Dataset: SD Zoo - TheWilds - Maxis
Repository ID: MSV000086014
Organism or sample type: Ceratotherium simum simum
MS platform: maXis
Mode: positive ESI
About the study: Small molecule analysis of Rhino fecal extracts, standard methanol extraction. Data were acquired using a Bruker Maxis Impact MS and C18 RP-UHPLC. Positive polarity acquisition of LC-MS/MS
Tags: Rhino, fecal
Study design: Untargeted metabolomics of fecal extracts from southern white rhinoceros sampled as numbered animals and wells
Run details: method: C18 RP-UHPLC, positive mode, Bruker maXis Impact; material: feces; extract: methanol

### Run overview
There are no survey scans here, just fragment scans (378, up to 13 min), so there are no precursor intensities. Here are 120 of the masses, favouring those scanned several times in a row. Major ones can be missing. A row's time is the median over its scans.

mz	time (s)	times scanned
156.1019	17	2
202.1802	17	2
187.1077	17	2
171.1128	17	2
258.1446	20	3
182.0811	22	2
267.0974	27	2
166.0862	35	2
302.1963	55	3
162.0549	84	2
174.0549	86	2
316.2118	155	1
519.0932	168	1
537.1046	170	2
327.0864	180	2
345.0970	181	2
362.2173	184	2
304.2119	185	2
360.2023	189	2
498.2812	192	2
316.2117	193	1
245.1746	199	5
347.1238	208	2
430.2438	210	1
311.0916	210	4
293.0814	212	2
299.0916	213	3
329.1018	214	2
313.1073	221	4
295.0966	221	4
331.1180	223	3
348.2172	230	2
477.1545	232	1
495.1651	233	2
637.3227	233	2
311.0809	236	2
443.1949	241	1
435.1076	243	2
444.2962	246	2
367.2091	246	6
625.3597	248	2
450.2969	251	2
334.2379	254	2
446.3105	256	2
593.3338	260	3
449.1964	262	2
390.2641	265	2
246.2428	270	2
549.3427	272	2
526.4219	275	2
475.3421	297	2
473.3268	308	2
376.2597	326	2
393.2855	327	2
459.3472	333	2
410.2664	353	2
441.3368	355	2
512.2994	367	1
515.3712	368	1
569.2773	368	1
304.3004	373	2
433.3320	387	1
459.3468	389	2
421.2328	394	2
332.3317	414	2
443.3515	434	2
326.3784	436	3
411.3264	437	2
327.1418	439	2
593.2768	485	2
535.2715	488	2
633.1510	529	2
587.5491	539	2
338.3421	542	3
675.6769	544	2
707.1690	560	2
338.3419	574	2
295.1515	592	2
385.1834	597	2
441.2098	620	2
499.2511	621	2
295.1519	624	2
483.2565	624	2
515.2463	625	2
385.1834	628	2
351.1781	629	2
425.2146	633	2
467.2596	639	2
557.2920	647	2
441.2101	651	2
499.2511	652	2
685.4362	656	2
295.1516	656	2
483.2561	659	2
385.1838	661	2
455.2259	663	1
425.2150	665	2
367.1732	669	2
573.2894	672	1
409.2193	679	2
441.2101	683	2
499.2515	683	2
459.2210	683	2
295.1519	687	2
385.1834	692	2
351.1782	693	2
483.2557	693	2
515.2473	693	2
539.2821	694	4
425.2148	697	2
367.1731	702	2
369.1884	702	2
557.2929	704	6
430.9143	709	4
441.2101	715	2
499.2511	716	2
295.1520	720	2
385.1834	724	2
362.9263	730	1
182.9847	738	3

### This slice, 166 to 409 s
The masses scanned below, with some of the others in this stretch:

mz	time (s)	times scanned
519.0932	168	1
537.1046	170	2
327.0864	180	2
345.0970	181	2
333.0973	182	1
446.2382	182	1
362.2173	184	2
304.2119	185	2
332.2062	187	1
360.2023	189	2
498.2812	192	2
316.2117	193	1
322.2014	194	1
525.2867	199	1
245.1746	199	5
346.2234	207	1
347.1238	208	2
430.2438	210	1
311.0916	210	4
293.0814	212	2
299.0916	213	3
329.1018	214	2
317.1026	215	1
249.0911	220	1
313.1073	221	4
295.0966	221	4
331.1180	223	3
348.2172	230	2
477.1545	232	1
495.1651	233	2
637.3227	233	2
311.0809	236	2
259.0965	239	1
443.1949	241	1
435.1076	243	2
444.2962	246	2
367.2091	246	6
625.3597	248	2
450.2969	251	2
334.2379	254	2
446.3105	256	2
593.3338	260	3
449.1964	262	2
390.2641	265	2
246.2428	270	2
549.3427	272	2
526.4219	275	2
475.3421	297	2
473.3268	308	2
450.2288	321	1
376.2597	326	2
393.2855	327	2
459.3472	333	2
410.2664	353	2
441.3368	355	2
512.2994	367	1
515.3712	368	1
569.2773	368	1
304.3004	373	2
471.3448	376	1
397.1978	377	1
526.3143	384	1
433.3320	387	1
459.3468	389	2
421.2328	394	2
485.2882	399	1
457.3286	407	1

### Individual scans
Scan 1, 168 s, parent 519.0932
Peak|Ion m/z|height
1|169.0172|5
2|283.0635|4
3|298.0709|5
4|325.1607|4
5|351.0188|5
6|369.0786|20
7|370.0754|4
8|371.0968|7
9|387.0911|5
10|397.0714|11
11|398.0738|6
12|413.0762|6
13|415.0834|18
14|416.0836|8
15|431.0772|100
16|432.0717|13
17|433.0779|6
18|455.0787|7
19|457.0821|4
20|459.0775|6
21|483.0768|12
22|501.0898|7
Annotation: Tentative composition C27H19O11+. This ion alone may not settle the call.
Peak assignments: 397.0714 = C24H13O6+; 415.0834 = C24H15O7+; 431.0772 = C24H15O8+ (loss of C3H4O3); 455.0787 = C26H15O8+ (loss of CH2O2 + H2O)

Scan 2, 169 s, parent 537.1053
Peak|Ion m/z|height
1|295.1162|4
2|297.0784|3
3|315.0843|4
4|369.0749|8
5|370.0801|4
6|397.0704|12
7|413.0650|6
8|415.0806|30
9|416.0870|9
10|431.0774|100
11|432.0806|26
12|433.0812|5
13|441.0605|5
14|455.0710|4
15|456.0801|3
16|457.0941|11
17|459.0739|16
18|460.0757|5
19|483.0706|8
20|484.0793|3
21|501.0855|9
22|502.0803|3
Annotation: C27H21O12+; most likely C27H20O12 as [M+H]+. No structure assigned.
Peak assignments: 369.0749 = C23H13O5+; 397.0704 = C24H13O6+; 413.0650 = C24H13O7+; 415.0806 = C24H15O7+; 431.0774 = C24H15O8+; 441.0605 = C25H13O8+; 457.0941 = C26H17O8+ (loss of CH4O4); 459.0739 = C25H15O9+ (loss of C2H6O3); 483.0706 = C27H15O9+ (loss of 3 H2O); 501.0855 = C27H17O10+ (loss of 2 H2O)

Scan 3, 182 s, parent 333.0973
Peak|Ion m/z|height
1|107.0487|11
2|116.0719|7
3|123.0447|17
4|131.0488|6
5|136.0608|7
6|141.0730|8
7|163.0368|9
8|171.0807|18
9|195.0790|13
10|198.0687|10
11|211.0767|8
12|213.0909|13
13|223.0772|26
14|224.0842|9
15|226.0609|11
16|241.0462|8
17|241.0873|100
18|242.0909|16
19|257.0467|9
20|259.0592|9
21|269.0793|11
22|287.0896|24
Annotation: Tentative composition C17H17O7+. A better scan would help confirm this.
Peak assignments: 107.0487 = C7H7O+; 131.0488 = C9H7O+; 171.0807 = C12H11O+; 195.0790 = C14H11O+; 211.0767 = C14H11O2+; 213.0909 = C14H13O2+; 241.0873 = C15H13O3+ (loss of C2H4O4); 259.0592 = C14H11O5+ (loss of C3H6O2); 269.0793 = C16H13O4+ (loss of CH2O2 + H2O); 287.0896 = C16H15O5+ (loss of CH2O2)

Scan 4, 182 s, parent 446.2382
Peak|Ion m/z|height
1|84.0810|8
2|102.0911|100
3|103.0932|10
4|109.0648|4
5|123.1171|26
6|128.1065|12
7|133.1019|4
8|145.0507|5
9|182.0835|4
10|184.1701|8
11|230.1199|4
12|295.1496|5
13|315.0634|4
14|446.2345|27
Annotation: Tentative composition C21H36NO9+.
Peak assignments: 84.0810 = C5H10N+; 102.0911 = C5H12NO+; 109.0648 = C7H9O+; 123.1171 = C9H15+; 128.1065 = C7H14NO+; 145.0507 = C6H9O4+; 184.1701 = C11H22NO+; 446.2345 = C21H36NO9+ precursor
Possible structures for C21H35NO9 [M+H]+ (probability): CC1(C)CC(OC(=O)CCC(=O)OCCOC(=O)CCC(=O)O)CC(C)(C)N1CCO (in silico) 0.21; other 0.79

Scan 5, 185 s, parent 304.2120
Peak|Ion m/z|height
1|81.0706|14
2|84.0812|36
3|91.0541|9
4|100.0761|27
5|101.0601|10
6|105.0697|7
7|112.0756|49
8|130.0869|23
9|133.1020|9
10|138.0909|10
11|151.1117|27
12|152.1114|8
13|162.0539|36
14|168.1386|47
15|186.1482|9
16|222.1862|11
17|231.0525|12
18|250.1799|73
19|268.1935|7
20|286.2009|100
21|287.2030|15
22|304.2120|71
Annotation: C15H30NO5+; most likely C15H29NO5 as [M+H]+. No structure assigned. Likely class: Fatty Acyls.
Peak assignments: 81.0706 = C6H9+; 84.0812 = C5H10N+; 91.0541 = C7H7+; 100.0761 = C5H10NO+; 101.0601 = C5H9O2+; 105.0697 = C8H9+; 112.0756 = C6H10NO+; 130.0869 = C6H12NO2+; 133.1020 = C10H13+; 138.0909 = C8H12NO+; 151.1117 = C10H15O+; 168.1386 = C10H18NO+; 186.1482 = C10H20NO2+; 222.1862 = C14H24NO+; 250.1799 = C15H24NO2+ (loss of 3 H2O); 286.2009 = C15H28NO4+ (loss of H2O); 304.2120 = C15H30NO5+ precursor
Possible structures for C15H29NO5 [M+H]+ (probability): O=C(O)CCCCCCCC(O)CNCCCCC(=O)O (in silico) 0.11; other 0.89

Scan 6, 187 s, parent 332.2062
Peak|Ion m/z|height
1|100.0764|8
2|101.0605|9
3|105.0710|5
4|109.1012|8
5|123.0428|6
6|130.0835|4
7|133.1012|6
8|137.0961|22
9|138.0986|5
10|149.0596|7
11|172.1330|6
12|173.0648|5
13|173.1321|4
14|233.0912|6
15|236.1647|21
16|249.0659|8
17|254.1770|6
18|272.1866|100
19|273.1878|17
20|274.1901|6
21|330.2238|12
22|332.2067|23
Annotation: C16H30NO6+; most likely C16H29NO6 as [M+H]+. No structure assigned.
Peak assignments: 100.0764 = C5H10NO+; 101.0605 = C5H9O2+; 105.0710 = C8H9+; 109.1012 = C8H13+; 133.1012 = C10H13+; 137.0961 = C9H13O+; 149.0596 = C9H9O2+; 172.1330 = C9H18NO2+; 173.1321 = C13H17+; 236.1647 = C14H22NO2+; 254.1770 = C14H24NO3+ (loss of C2H6O3); 272.1866 = C14H26NO4+ (loss of C2H4O2); 332.2067 = C16H30NO6+ precursor

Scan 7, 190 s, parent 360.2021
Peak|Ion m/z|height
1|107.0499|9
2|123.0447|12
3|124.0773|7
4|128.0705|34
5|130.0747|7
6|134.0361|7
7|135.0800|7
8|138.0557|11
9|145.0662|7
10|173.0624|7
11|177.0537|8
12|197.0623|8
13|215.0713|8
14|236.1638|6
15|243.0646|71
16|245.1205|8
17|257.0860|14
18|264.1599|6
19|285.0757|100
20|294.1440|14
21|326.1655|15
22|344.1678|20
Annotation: The ion is C17H30NO7+. A better scan would help confirm this. Some main peaks are unassigned, so the spectrum may be mixed.

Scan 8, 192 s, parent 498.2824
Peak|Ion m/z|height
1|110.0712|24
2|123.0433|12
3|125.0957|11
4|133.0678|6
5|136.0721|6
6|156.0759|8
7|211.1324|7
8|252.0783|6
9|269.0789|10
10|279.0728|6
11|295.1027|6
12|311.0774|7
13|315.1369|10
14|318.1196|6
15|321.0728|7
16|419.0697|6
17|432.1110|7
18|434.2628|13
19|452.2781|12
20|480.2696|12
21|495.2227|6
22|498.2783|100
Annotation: Candidate ion formulas, none certain: C24H40N3O8+ 0.55. Top candidate: [M+H]+ of C24H39N3O8. Assuming C24H40N3O8+: assigned ions: 480.2696 C24H38N3O7+, 452.2781 C23H38N3O6+, 434.2628 C23H36N3O5+, 318.1196 C13H20NO8+, 311.0774 C14H15O8+, 211.1324 C12H19O3+, 156.0759 C6H10N3O2+, 136.0721 C3H10N3O3+, 125.0957 C8H13O+, 110.0712 C5H8N3+. Neutral losses: H2O to 480.2696, CH2O2 to 452.2781, CH2O2 + H2O to 434.2628.

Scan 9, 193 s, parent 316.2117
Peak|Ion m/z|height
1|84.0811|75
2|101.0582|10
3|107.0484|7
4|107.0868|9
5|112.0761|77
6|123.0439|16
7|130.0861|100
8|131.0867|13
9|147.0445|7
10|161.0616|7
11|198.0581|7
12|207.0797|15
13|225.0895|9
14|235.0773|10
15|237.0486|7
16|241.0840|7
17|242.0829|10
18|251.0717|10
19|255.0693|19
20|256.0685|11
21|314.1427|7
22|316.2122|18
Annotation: Tentative composition C16H30NO5+.
Peak assignments: 84.0811 = C5H10N+; 107.0484 = C7H7O+; 112.0761 = C6H10NO+; 130.0861 = C6H12NO2+; 147.0445 = C9H7O2+; 316.2122 = C16H30NO5+ precursor

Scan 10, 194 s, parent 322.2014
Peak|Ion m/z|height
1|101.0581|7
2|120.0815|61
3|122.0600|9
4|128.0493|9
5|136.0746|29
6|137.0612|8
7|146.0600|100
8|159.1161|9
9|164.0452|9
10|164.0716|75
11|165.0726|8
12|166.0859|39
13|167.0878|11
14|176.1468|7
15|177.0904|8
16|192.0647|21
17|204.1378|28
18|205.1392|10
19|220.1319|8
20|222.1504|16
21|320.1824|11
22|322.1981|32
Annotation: C18H28NO4+; most likely C18H27NO4 as [M+H]+. No structure assigned.
Peak assignments: 120.0815 = C8H10N+; 122.0600 = C7H8NO+; 128.0493 = C9H6N+; 136.0746 = C8H10NO+; 146.0600 = C9H8NO+; 159.1161 = C12H15+; 164.0716 = C9H10NO2+; 166.0859 = C9H12NO2+; 177.0904 = C11H13O2+; 192.0647 = C10H10NO3+; 204.1378 = C13H18NO+; 220.1319 = C13H18NO2+; 222.1504 = C13H20NO2+; 322.1981 = C18H28NO4+ precursor
Possible structures for C18H27NO4 [M+H]+ (probability): CC(C)COC(=O)NC(Cc1ccccc1)C(=O)OCC(C)C 0.07; butyl 2-(butoxycarbonylamino)-3-phenylpropanoate, CCCCOC(=O)NC(Cc1ccccc1)C(=O)OCCCC 0.04; other 0.89

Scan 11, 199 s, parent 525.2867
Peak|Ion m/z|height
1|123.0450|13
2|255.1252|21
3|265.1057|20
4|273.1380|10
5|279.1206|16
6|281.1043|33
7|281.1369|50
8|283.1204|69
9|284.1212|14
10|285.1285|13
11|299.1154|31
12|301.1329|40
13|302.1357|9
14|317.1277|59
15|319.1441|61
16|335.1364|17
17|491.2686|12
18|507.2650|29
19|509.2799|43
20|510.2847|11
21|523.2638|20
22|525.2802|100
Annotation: No confident match or formula.

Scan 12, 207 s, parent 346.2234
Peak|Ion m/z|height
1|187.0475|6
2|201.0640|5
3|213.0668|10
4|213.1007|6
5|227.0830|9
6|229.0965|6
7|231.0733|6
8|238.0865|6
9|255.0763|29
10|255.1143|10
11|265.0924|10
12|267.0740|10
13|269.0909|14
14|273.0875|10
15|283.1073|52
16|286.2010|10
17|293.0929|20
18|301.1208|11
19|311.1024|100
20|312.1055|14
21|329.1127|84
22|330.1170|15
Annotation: Tentative composition C17H32NO6+. A better scan would help confirm this. Some main peaks are unassigned, so the spectrum may be mixed.

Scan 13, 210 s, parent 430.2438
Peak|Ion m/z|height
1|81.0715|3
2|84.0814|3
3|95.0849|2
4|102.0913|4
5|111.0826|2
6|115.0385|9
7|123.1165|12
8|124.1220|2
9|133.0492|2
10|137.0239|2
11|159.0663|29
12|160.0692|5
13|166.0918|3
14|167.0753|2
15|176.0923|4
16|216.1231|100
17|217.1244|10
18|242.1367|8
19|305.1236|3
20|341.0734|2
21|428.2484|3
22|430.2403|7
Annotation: [M+H]+ of C21H35NO8, probably COC(=O)CCC(=O)OCCN1C(C)(C)CC(OC(=O)CCC(=O)OC)CC1(C)C. Likely class: Carboxylic acids and derivatives.
Peak assignments: 102.0913 = C5H12NO+; 115.0385 = C5H7O3+ (*C(=O)CCC(=O)OC); 123.1165 = C9H15+; 159.0663 = C7H11O4+ (*CCOC(=O)CCC(=O)OC); 176.0923 = C7H14NO4+; 216.1231 = C10H18NO4+; 242.1367 = C12H20NO4+; 430.2403 = C21H36NO8+ precursor
Possible structures for C21H35NO8 [M+H]+ (probability): COC(=O)CCC(=O)OCCN1C(C)(C)CC(OC(=O)CCC(=O)OC)CC1(C)C 0.77; other 0.23

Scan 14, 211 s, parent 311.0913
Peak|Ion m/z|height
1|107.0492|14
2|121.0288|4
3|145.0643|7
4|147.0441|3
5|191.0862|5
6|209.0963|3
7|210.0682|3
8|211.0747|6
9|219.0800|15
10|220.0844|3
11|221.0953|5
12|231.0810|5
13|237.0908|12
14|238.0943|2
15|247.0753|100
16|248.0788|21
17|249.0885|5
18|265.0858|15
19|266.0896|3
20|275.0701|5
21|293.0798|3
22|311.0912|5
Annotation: C18H15O5+; most likely C18H14O5 as [M+H]+. No structure assigned.
Peak assignments: 107.0492 = C7H7O+; 121.0288 = C7H5O2+; 145.0643 = C10H9O+; 191.0862 = C15H11+; 211.0747 = C14H11O2+; 219.0800 = C16H11O+ (loss of C2H4O4); 221.0953 = C16H13O+ (loss of C2H2O4); 231.0810 = C17H11O+ (loss of CH4O4); 237.0908 = C16H13O2+ (loss of C2H2O3); 247.0753 = C17H11O2+ (loss of CH2O2 + H2O); 265.0858 = C17H13O3+ (loss of CH2O2); 275.0701 = C18H11O3+ (loss of 2 H2O); 311.0912 = C18H15O5+ precursor

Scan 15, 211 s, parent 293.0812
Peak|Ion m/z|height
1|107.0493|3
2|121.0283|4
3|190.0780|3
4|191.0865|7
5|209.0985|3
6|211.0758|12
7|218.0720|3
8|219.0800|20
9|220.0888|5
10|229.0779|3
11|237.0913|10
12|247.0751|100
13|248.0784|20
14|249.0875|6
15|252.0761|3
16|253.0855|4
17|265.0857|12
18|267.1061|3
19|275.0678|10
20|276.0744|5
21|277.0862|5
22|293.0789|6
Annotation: Elutes with scan 14, and together they fit one molecule, C18H14O5, as [M+H]+ there and [M+H-H2O]+ here. The ion is then C18H13O4+.
Peak assignments: 191.0865 = C15H11+; 219.0800 = C16H11O+ (loss of C2H2O3); 237.0913 = C16H13O2+ (loss of C2O2); 247.0751 = C17H11O2+ (loss of CH2O2); 265.0857 = C17H13O3+ (loss of CO); 275.0678 = C18H11O3+ (loss of H2O); 293.0789 = C18H13O4+ precursor

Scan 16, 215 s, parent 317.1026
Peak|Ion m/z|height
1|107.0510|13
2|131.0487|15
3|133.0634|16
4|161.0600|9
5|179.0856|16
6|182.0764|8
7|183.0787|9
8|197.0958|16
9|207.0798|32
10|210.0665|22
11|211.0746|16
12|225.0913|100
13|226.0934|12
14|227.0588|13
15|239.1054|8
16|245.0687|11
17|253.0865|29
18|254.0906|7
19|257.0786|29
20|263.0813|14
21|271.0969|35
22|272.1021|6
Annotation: C17H17O6+; most likely C17H16O6 as [M+H]+. No structure assigned.
Peak assignments: 131.0487 = C9H7O+; 133.0634 = C9H9O+; 161.0600 = C10H9O2+; 179.0856 = C14H11+; 197.0958 = C14H13O+; 207.0798 = C15H11O+; 211.0746 = C14H11O2+; 225.0913 = C15H13O2+ (loss of C2H4O4); 239.1054 = C16H15O2+ (loss of CH2O4); 253.0865 = C16H13O3+ (loss of CH2O2 + H2O); 257.0786 = C15H13O4+ (loss of C2H4O2); 271.0969 = C16H15O4+ (loss of CH2O2)
Possible structures for C17H16O6 [M+H]+ (probability): O=C(O)Cc1cc(Cc2ccc(O)c(CC(=O)O)c2)ccc1O 0.08; O=C(O)CCc1ccc(O)c(-c2cc(CC(=O)O)ccc2O)c1 (in silico) 0.03; other 0.89

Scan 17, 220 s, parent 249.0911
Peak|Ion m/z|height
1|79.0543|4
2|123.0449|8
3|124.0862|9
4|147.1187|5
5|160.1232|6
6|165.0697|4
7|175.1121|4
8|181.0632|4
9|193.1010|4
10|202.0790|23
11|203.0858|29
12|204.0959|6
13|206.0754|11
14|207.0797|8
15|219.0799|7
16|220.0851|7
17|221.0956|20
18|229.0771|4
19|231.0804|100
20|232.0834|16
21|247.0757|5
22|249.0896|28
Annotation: C17H13O2+; most likely C17H12O2 as [M+H]+. No structure assigned.
Peak assignments: 79.0543 = C6H7+; 165.0697 = C13H9+ (loss of C4H4O2); 181.0632 = C13H9O+ (loss of C4H4O); 193.1010 = C15H13+ (loss of C2O2); 203.0858 = C16H11+ (loss of CH2O2); 207.0797 = C15H11O+ (loss of C2H2O); 219.0799 = C16H11O+ (loss of CH2O); 221.0956 = C16H13O+ (loss of CO); 231.0804 = C17H11O+ (loss of H2O); 249.0896 = C17H13O2+ precursor
Possible structures for C17H12O2 [M+H]+ (probability): 3,3'-spirobi[indene]-4,4'-diol, Oc1cccc2c1C1(C=C2)C=Cc2cccc(O)c21 0.08; 10,12-dihydrobenzo[b]xanthen-9-one, O=C1C=Cc2cc3c(cc2C1)Cc1ccccc1O3 0.06; other 0.86

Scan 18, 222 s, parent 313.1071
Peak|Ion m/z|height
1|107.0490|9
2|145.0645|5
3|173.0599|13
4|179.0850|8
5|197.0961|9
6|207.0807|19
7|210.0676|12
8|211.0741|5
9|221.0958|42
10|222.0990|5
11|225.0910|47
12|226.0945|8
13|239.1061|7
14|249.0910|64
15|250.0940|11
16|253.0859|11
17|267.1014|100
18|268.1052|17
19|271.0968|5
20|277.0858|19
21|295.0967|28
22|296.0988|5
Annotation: C18H17O5+; most likely C18H16O5 as [M+H]+. No structure assigned.
Peak assignments: 107.0490 = C7H7O+; 145.0645 = C10H9O+; 173.0599 = C11H9O2+; 179.0850 = C14H11+; 197.0961 = C14H13O+; 207.0807 = C15H11O+; 211.0741 = C14H11O2+; 221.0958 = C16H13O+ (loss of C2H4O4); 225.0910 = C15H13O2+ (loss of C3H4O3); 239.1061 = C16H15O2+ (loss of C2H2O3); 249.0910 = C17H13O2+ (loss of CH2O2 + H2O); 253.0859 = C16H13O3+ (loss of C2H4O2); 267.1014 = C17H15O3+ (loss of CH2O2); 271.0968 = C16H15O4+ (loss of C2H2O); 277.0858 = C18H13O3+ (loss of 2 H2O); 295.0967 = C18H15O4+ (loss of H2O)

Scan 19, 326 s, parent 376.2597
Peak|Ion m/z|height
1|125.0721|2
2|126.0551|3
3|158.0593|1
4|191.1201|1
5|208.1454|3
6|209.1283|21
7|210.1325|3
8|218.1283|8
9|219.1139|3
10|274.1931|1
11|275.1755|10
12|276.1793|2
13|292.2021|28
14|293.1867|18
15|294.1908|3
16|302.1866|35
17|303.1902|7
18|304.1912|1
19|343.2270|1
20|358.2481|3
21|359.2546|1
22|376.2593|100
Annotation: [M+H]+ of C21H33N3O3, probably CC(C)(C)C(=O)Nc1cc(NC(=O)C(C)(C)C)cc(NC(=O)C(C)(C)C)c1. Likely class: Benzene and substituted derivatives.
Peak assignments: 125.0721 = C6H9N2O+; 126.0551 = C6H8NO2+; 208.1454 = C11H18N3O+; 209.1283 = C11H17N2O2+; 218.1283 = C12H16N3O+; 219.1139 = C12H15N2O2+; 275.1755 = C16H23N2O2+ (*c1cc(NC(=O)C(C)(C)C)cc(NC(=O)C(C)(C)C)c1); 292.2021 = C16H26N3O2+ (*Nc1cc(NC(=O)C(C)(C)C)cc(NC(=O)C(C)(C)C)c1); 293.1867 = C16H25N2O3+ (loss of C5H9N); 302.1866 = C17H24N3O2+ (loss of C4H10O); 358.2481 = C21H32N3O2+ (loss of H2O); 376.2593 = C21H34N3O3+ precursor
Possible structures for C21H33N3O3 [M+H]+ (probability): CC(C)(C)C(=O)Nc1cc(NC(=O)C(C)(C)C)cc(NC(=O)C(C)(C)C)c1 0.71; other 0.29

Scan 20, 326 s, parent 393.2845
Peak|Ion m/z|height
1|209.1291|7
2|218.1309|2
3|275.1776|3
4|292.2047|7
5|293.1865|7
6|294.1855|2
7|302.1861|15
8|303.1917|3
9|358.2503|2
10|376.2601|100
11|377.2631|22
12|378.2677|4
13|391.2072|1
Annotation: Elutes with scan 19, and together they fit one molecule, C21H33N3O3, as [M+H]+ there and [M+NH4]+ here. [M+NH4]+ of C21H33N3O3; best candidate, uncertain: CC(C)(C)C(=O)Nc1cc(NC(=O)C(C)(C)C)cc(NC(=O)C(C)(C)C)c1. Likely class: Benzene and substituted derivatives.
Peak assignments: 209.1291 = C11H17N2O2+; 293.1865 = C16H25N2O3+; 376.2601 = C21H34N3O3+ (loss of NH3)
Possible structures for C21H33N3O3 [M+NH4]+ (probability): CC(C)(C)C(=O)Nc1cc(NC(=O)C(C)(C)C)cc(NC(=O)C(C)(C)C)c1 0.67; N-[3,5-bis(2-methylbutanoylamino)phenyl]-2-methylbutanamide, CCC(C)C(=O)Nc1cc(NC(=O)C(C)CC)cc(NC(=O)C(C)CC)c1 0.05; other 0.28

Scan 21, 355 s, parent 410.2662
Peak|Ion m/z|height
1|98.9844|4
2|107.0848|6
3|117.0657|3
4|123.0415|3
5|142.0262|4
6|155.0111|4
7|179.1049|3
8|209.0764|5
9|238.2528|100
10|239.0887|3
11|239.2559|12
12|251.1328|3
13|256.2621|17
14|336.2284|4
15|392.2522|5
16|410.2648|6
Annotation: Probably LPE O-14:1, C19H40NO6P, as [M+H]+.
Peak assignments: 107.0848 = C8H11+; 142.0262 = C2H9NO4P+; 238.2528 = C16H32N+; 256.2621 = C16H34NO+; 336.2284 = C16H35NO4P+ (loss of C3H6O2); 410.2648 = C19H41NO6P+ precursor

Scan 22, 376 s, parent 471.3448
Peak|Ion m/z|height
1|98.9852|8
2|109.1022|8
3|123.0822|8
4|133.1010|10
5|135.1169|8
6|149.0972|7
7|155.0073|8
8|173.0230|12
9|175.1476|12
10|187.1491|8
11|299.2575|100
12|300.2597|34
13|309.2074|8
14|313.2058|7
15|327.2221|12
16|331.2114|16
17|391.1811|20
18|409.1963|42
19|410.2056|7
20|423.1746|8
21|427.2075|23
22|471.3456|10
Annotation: Tentative composition C30H47O4+. A better scan would help confirm this. Some main peaks are unassigned, so the spectrum may be mixed.

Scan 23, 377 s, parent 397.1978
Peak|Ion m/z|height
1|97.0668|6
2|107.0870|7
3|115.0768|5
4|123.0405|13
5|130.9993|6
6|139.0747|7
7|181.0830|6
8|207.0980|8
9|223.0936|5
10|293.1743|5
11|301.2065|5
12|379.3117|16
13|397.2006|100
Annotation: Tentative composition C22H30NaO5+. A better scan would help confirm this.

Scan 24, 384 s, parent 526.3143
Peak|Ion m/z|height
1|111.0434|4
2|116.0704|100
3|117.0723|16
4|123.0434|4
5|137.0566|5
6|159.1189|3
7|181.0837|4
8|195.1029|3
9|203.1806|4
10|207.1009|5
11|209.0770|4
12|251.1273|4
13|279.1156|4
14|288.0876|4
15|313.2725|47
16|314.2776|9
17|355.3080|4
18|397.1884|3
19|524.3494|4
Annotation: Tentatively the lipid LPS 18:0 (C24H48NO9P, [M+H]+).
Peak assignments: 116.0704 = C5H10NO2+; 203.1806 = C15H23+; 207.1009 = C12H15O3+; 313.2725 = C19H37O3+

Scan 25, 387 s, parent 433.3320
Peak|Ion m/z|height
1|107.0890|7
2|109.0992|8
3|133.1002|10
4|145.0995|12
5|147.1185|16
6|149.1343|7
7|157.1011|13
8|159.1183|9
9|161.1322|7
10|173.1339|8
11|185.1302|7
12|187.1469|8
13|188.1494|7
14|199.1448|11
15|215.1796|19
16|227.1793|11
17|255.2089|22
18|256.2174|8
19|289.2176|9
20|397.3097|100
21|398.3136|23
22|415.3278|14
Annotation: [M+H-H2O]+ of C27H46O5; probably trihydroxycholestanoic acid, CC(CCCC(C)C1CCC2C3C(O)CC4CC(O)CCC4(C)C3CC(O)C12C)C(=O)O or a near isomer. Likely class: Steroids and steroid derivatives.
Peak assignments: 133.1002 = C10H13+; 157.1011 = C12H13+; 161.1322 = C12H17+; 187.1469 = C14H19+; 215.1796 = C16H23+; 227.1793 = C17H23+; 255.2089 = C19H27+; 289.2176 = C19H29O2+; 397.3097 = C27H41O2+ (loss of 2 H2O)
Possible structures (probability): trihydroxycholestanoic acid, CC(CCCC(C)C1CCC2C3C(O)CC4CC(O)CCC4(C)C3CC(O)C12C)C(=O)O as [M+H-H2O]+ 0.13; 3beta,7alpha-Dihydroxy-5-cholestenoate, CC(CCCC(C)C1CCC2C3C(O)C=C4CC(O)CCC4(C)C3CCC12C)C(=O)O as [M+H]+ 0.04; 3beta,4beta-dihydroxycholest-5-en-26-oate, CC(CCCC(C)C1CCC2C3CC=C4C(O)C(O)CCC4(C)C3CCC12C)C(=O)O as [M+H]+ 0.04; other 0.79

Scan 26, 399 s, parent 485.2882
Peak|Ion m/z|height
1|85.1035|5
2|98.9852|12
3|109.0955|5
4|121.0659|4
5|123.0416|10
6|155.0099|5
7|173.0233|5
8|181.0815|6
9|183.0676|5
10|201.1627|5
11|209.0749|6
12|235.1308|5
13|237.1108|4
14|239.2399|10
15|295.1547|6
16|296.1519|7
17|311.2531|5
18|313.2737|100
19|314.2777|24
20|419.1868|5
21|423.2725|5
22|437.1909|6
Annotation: Probably LPG 16:0, C22H45O9P, as [M+H]+.
Peak assignments: 98.9852 = H4O4P+; 121.0659 = C8H9O+; 155.0099 = C3H8O5P+; 201.1627 = C15H21+; 235.1308 = C14H19O3+; 237.1108 = C13H17O4+; 313.2737 = C19H37O3+

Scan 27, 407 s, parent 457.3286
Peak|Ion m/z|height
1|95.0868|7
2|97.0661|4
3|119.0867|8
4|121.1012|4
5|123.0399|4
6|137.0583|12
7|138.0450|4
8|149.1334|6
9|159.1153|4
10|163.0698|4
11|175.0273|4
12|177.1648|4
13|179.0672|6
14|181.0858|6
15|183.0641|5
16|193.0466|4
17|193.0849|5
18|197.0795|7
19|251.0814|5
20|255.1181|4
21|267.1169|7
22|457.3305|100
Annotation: Tentative composition C27H46NaO4+. A better scan would help confirm this.
Peak assignments: 95.0868 = C7H11+; 97.0661 = C6H9O+; 119.0867 = C9H11+; 121.1012 = C9H13+; 149.1334 = C11H17+; 177.1648 = C13H21+; 179.0672 = C8H12NaO3+; 181.0858 = C10H13O3+; 193.0466 = C8H10NaO4+; 457.3305 = C27H46NaO4+ precursor

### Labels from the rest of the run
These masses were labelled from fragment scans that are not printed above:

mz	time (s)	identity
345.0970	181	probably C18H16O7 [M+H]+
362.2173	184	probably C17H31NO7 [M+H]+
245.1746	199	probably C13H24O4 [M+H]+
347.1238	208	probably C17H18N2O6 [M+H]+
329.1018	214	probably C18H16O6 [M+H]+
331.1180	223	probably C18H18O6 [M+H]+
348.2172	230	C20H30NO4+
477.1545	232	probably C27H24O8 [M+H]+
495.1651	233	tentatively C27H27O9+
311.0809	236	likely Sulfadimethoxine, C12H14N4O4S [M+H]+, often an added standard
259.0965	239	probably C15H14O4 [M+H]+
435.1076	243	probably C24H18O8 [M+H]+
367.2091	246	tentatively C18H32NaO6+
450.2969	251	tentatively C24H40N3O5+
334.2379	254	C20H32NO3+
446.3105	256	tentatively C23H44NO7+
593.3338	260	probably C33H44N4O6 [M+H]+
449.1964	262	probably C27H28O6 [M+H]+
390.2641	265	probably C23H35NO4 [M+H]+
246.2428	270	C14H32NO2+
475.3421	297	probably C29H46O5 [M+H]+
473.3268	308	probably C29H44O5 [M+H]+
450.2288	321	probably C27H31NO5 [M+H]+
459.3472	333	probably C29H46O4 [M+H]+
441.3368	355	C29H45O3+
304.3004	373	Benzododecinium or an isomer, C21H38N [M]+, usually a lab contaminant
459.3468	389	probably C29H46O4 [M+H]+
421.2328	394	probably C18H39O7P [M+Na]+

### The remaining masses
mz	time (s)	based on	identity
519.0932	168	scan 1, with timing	probably [M+H-H2O]+ of the molecule that gives 537.1046 (C27H20O12)
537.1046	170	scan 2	probably C27H20O12 [M+H]+
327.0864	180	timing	probably [M+H-H2O]+ of the molecule that gives 345.0970 (C18H16O7)
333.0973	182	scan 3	tentatively C17H17O7+
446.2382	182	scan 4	tentatively C21H36NO9+
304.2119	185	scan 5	probably C15H29NO5 [M+H]+
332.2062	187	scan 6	probably C16H29NO6 [M+H]+
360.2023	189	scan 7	probably C17H30NO7+ (the spectrum may be mixed)
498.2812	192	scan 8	no label
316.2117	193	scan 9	tentatively C16H30NO5+
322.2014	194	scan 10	probably C18H27NO4 [M+H]+
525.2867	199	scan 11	no label
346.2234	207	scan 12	tentatively C17H32NO6+ (the spectrum may be mixed)
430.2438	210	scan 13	likely COC(=O)CCC(=O)OCCN1C(C)(C)CC(OC(=O)CCC(=O)OC)CC1(C)C, C21H35NO8 [M+H]+, usually a lab contaminant
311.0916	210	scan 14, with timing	probably [M+H-H2O]+ of the molecule that gives 329.1018 (C18H16O6)
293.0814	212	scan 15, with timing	probably [M+H-2H2O]+ of the molecule that gives 329.1018 (C18H16O6)
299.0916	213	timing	probably [M+H-H2O]+ of the molecule that gives 317.1026 (C17H16O6)
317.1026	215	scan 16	probably C17H16O6 [M+H]+
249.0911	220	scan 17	probably C17H12O2 [M+H]+
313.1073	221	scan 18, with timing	probably [M+H-H2O]+ of the molecule that gives 331.1180 (C18H18O6)
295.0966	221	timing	probably [M+H-2H2O]+ of the molecule that gives 331.1180 (C18H18O6)
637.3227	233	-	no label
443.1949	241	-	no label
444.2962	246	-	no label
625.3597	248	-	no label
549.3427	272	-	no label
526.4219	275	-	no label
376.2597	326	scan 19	likely CC(C)(C)C(=O)Nc1cc(NC(=O)C(C)(C)C)cc(NC(=O)C(C)(C)C)c1, C21H33N3O3 [M+H]+, usually a lab contaminant
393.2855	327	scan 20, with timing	probably [M+NH4]+ of the molecule that gives 376.2597 (C21H33N3O3), usually a lab contaminant
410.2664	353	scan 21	likely LPE O-14:1, C19H40NO6P [M+H]+
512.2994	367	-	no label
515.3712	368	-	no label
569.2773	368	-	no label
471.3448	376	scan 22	tentatively C30H47O4+ (the spectrum may be mixed)
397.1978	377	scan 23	tentatively C22H30NaO5+
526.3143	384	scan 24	tentatively LPS 18:0, C24H48NO9P [M+H]+
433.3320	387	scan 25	likely trihydroxycholestanoic acid or an isomer, C27H46O5 [M+H-H2O]+
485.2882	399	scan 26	likely LPG 16:0, C22H45O9P [M+H]+
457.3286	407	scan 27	tentatively C27H46NaO4+

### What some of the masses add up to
- At 170 s, 2 masses probably come from one molecule, C27H20O12: 537.1046 [M+H]+ and 519.0932 [M+H-H2O]+.
- At 181 s, 2 masses probably come from one molecule, C18H16O7: 345.0970 [M+H]+ and 327.0864 [M+H-H2O]+.
- At 214 s, 3 masses probably come from one molecule, C18H16O6: 329.1018 [M+H]+, 311.0916 [M+H-H2O]+ and 293.0814 [M+H-2H2O]+.
- At 215 s, 2 masses probably come from one molecule, C17H16O6: 317.1026 [M+H]+ and 299.0916 [M+H-H2O]+.
- At 223 s, 3 masses probably come from one molecule, C18H18O6: 331.1180 [M+H]+, 313.1073 [M+H-H2O]+ and 295.0966 [M+H-2H2O]+.
- At 326 s, 2 masses probably come from one molecule, likely CC(C)(C)C(=O)Nc1cc(NC(=O)C(C)(C)C)cc(NC(=O)C(C)(C)C)c1 (C21H33N3O3), usually a lab contaminant: 376.2597 [M+H]+ and 393.2855 [M+NH4]+.